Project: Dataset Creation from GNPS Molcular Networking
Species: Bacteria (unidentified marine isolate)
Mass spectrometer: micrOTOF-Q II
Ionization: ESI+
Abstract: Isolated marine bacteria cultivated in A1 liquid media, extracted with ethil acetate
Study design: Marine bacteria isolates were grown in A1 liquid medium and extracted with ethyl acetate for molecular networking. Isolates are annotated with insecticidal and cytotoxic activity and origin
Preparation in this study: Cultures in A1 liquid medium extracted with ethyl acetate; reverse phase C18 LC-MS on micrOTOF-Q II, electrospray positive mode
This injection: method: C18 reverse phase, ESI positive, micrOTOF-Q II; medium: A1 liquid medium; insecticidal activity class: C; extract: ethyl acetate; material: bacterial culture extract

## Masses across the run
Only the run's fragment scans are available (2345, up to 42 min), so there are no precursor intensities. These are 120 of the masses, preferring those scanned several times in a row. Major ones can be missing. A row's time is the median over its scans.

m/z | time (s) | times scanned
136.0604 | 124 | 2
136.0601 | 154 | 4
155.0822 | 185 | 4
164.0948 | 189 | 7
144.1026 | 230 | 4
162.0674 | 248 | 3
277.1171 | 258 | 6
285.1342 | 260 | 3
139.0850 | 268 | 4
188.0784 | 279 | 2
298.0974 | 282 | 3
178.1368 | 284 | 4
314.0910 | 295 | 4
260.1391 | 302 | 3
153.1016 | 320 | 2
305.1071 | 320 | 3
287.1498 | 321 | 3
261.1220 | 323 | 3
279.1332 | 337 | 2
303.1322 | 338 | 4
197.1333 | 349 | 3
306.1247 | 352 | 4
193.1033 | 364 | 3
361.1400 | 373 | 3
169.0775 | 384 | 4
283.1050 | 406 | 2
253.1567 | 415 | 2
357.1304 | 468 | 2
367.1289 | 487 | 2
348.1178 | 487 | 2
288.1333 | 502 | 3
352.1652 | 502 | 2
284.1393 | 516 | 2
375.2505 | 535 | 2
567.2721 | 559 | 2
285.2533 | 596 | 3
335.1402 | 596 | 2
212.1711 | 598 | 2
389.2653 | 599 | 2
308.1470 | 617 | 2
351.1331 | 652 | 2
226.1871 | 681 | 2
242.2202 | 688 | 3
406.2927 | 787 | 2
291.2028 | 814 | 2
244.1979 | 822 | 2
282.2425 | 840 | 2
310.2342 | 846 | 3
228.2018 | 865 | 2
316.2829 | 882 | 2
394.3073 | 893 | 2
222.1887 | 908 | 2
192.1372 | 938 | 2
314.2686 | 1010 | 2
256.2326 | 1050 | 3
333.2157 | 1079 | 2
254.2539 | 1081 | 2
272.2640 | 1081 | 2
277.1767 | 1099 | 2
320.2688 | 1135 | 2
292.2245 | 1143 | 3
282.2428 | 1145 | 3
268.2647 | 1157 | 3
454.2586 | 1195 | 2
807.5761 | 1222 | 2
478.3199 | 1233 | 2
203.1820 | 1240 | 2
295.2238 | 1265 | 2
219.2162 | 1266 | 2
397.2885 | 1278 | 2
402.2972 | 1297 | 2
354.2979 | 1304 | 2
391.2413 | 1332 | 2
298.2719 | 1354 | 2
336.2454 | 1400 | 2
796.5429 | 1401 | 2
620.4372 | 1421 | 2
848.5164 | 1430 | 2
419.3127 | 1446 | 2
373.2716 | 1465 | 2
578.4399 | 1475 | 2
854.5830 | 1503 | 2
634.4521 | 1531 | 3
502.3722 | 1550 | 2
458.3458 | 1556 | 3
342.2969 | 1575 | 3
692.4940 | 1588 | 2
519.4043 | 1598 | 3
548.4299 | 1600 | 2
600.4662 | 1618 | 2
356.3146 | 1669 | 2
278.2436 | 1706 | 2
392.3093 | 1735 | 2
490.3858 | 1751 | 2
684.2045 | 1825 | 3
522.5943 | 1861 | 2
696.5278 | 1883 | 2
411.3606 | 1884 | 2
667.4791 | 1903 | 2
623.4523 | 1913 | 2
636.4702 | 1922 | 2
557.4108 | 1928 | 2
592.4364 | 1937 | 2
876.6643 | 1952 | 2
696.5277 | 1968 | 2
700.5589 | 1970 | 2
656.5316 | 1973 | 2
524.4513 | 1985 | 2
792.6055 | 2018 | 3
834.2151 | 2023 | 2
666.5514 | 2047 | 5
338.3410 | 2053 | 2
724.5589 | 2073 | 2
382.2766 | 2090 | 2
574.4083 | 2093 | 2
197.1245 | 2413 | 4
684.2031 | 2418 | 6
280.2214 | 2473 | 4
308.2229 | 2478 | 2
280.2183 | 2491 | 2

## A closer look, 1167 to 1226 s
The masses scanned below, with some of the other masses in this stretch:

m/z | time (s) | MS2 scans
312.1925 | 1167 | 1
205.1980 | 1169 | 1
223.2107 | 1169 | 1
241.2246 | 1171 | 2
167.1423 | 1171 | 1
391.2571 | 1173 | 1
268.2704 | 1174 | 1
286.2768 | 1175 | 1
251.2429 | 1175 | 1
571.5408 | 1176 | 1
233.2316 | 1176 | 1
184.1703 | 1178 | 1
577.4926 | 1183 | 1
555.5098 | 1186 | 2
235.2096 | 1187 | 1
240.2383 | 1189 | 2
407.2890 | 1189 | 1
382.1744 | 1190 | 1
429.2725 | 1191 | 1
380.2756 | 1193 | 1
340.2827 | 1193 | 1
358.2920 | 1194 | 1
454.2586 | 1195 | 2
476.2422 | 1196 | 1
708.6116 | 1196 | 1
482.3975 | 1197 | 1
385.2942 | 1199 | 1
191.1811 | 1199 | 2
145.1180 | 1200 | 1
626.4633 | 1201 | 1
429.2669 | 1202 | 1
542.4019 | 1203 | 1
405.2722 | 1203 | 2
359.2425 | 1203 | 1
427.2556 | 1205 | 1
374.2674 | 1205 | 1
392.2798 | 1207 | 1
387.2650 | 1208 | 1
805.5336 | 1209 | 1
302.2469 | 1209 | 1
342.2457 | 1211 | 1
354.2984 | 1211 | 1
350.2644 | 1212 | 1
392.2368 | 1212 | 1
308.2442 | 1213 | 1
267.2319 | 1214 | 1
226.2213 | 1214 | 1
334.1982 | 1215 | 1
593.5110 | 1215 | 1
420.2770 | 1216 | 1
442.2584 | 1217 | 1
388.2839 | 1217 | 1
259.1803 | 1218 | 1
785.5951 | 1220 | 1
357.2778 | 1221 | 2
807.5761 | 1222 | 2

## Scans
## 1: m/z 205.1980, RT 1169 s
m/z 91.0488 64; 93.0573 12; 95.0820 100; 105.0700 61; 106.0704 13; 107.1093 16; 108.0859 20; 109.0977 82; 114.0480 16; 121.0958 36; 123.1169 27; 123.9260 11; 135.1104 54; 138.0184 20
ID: Unassigned.

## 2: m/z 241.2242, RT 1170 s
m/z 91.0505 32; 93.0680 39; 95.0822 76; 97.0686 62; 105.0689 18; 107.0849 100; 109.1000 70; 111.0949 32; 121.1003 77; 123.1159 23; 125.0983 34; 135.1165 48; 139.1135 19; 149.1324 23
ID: Unknown.

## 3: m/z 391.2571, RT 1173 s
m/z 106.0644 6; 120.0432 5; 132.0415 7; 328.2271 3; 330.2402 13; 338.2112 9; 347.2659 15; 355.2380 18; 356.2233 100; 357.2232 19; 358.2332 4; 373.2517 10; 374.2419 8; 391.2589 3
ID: Mass differences fit CO2 to 347.2659. Tentative composition C22H35N2O4+.

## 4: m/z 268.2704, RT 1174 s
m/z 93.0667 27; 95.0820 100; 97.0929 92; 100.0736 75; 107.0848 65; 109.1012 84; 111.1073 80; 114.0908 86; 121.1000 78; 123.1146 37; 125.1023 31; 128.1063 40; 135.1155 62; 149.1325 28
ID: Not annotated.

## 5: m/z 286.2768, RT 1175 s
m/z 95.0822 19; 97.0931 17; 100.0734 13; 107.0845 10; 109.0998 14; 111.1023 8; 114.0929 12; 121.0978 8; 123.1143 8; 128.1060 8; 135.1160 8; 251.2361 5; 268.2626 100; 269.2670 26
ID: Mass differences fit H2O to 268.2626. Ion C17H36NO2+, likely [M+H]+ of C17H35NO2; structure open.

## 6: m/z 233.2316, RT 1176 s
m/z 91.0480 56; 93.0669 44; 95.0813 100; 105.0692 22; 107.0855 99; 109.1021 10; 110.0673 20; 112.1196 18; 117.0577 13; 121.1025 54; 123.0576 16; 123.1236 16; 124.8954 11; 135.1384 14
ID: Not annotated.

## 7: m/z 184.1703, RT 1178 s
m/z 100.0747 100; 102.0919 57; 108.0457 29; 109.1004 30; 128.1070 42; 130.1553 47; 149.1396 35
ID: Mass differences fit C4H8 to 128.1070. Ion C11H22NO+, likely [M+H]+ of C11H21NO; structure open.

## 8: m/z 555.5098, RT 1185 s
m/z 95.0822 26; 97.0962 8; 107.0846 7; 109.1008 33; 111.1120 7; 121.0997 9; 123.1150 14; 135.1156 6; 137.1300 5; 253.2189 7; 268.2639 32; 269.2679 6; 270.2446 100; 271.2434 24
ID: Formula candidates: C33H67N2O4+, score 0.36.

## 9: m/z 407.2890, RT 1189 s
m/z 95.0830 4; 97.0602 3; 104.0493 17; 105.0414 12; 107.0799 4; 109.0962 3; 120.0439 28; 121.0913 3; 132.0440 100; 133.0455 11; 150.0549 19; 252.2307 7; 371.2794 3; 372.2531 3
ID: Formula candidates: C23H39N2O4+, score 0.33.

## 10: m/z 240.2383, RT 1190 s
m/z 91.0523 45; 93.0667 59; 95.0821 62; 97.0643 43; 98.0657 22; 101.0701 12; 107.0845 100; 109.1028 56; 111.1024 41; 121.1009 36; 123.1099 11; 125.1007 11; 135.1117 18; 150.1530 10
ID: Unknown.

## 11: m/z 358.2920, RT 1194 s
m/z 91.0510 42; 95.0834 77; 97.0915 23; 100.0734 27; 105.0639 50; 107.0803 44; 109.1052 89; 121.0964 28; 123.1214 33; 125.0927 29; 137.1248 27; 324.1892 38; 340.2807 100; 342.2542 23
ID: Mass differences fit H2O to 340.2807. By mass alone: 105.0639 C3H9N2O2+.

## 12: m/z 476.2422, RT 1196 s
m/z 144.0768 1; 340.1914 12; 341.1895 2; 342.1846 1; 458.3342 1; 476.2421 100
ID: Formula candidates: C29H34NO5+, score 0.19; C22H39NO8P+, score 0.11.

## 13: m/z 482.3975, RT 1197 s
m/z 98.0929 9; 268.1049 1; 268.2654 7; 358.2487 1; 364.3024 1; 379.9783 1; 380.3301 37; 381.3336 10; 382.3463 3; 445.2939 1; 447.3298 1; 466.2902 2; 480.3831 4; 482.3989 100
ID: Formula candidates: C32H52NO2+, score 0.38.

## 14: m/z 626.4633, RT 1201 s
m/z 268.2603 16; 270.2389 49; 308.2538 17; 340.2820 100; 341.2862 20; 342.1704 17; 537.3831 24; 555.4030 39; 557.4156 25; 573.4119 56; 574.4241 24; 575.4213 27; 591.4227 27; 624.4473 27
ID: Mass differences fit H2O + NH3 to 591.4227. Formula candidates: C35H64NO8+, score 0.47.

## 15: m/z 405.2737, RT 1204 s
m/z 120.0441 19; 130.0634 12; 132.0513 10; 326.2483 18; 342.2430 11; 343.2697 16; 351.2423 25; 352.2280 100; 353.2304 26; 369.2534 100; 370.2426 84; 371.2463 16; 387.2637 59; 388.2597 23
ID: Mass differences fit H2O to 387.2637, 2 H2O to 369.2534, 3 H2O to 351.2423.

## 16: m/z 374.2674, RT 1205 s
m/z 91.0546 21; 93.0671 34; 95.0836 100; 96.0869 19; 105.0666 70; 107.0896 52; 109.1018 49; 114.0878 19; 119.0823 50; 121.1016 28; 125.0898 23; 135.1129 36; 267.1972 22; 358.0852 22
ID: By mass alone: 121.1016 C9H13+, 109.1018 C8H13+.

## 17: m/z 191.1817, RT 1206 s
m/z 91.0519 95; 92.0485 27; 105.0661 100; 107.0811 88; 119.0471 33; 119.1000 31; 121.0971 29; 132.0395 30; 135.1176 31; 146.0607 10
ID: Mass differences fit C4H8 to 135.1176. By mass alone: 135.1176 C10H15+.

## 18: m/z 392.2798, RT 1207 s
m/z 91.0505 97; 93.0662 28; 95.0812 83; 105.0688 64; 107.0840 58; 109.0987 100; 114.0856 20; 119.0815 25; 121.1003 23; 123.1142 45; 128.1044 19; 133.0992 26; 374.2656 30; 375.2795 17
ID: Mass differences fit H2O to 374.2656. Tentative composition C23H38NO4+.

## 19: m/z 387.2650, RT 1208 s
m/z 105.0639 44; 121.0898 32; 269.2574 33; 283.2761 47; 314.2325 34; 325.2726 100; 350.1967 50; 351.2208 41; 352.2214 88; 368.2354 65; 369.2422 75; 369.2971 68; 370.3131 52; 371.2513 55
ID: By mass alone: 105.0639 C3H9N2O2+.

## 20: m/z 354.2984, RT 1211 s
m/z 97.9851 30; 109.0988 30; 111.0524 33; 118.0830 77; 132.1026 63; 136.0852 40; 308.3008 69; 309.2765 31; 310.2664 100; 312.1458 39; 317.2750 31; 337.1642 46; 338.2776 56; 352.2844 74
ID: Mass differences fit CH3NO to 309.2765.

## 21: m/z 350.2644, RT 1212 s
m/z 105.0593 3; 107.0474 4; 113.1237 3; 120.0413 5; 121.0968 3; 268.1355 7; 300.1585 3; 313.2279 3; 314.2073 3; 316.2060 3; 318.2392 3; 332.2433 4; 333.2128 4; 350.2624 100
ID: Mass differences fit CH4O to 318.2392.

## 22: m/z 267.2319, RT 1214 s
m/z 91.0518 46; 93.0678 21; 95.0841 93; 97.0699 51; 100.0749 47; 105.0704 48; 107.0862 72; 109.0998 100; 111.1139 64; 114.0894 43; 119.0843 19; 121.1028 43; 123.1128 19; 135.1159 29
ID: Composition C17H31O2+; not identified further. Much of the strong signal is not assigned to this ion.

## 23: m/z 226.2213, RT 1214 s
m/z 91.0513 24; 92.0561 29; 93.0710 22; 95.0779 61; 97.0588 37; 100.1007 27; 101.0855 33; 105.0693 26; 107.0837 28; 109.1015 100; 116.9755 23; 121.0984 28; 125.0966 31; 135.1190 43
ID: Unknown.

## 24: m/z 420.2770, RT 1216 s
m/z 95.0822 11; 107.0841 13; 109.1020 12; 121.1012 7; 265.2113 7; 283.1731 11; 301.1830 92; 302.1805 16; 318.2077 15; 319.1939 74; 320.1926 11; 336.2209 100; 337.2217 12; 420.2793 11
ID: By mass alone: 121.1012 C9H13+, 109.1020 C8H13+.

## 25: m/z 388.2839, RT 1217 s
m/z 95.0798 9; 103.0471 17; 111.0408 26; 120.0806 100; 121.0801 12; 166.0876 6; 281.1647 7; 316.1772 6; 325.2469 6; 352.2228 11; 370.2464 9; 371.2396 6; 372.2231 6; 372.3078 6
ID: Ion C24H38NO3+, likely [M+H]+ of C24H37NO3; structure open. Likely class: Carboxylic acids and derivatives.

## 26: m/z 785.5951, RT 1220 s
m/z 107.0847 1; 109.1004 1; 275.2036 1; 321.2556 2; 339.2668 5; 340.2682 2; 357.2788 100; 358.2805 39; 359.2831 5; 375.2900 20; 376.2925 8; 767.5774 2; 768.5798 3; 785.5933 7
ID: Composition C48H81O8+; not identified further. Likely class: Steroids and steroid derivatives.

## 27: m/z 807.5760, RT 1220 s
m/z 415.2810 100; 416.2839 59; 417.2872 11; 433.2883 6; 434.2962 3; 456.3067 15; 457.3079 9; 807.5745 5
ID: Composition C48H80NaO8+; not identified further. Likely class: Steroids and steroid derivatives.

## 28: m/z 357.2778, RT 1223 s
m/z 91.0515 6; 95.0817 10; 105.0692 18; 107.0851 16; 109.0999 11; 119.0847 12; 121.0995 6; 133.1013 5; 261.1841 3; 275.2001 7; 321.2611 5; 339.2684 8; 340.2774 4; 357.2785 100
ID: Mass differences fit H2O to 339.2684. Tentative composition C24H37O2+.

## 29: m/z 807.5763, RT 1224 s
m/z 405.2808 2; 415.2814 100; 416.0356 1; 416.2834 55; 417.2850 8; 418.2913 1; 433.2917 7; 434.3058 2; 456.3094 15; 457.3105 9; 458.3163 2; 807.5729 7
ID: Composition C48H80NaO8+; not identified further. Likely class: Steroids and steroid derivatives.

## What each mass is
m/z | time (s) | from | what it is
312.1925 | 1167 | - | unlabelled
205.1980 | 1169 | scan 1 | unlabelled
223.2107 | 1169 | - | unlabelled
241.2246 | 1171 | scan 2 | unlabelled
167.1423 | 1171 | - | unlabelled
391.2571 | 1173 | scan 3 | tentatively C22H35N2O4+
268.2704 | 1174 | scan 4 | unlabelled
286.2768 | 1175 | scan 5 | probably C17H35NO2 [M+H]+
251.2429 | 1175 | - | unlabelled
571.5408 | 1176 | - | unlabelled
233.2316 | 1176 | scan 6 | unlabelled
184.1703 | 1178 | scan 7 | probably C11H21NO [M+H]+
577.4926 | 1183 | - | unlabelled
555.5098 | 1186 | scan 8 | unlabelled
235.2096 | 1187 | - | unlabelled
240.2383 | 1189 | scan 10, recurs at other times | unlabelled (perhaps background, or a peak's tail)
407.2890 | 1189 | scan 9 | unlabelled
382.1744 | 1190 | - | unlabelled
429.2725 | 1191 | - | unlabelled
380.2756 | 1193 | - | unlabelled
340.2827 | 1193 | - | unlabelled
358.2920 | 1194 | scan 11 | unlabelled
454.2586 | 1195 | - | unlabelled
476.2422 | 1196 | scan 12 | unlabelled
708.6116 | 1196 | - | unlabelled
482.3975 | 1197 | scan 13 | unlabelled
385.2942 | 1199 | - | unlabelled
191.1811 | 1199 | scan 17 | unlabelled
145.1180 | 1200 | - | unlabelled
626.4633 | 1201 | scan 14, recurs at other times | unlabelled (perhaps background, or a peak's tail)
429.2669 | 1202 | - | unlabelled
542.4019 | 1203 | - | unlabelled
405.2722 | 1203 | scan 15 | unlabelled
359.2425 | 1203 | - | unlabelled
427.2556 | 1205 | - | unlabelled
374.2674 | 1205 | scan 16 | unlabelled
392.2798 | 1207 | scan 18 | tentatively C23H38NO4+
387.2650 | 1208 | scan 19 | unlabelled
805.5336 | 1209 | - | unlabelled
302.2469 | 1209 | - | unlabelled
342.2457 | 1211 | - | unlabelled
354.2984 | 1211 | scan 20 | unlabelled
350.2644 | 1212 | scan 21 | unlabelled
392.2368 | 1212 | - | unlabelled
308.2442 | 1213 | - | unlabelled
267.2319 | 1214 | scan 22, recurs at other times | probably C17H31O2+ (the spectrum may be mixed) (perhaps background, or a peak's tail)
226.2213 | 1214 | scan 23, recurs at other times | unlabelled (perhaps background, or a peak's tail)
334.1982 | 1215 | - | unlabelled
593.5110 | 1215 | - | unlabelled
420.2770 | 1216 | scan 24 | unlabelled
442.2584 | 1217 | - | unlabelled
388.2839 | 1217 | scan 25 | probably C24H37NO3 [M+H]+
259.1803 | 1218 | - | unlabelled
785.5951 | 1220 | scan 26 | C48H81O8+
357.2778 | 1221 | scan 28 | tentatively C24H37O2+
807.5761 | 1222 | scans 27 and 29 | C48H80NaO8+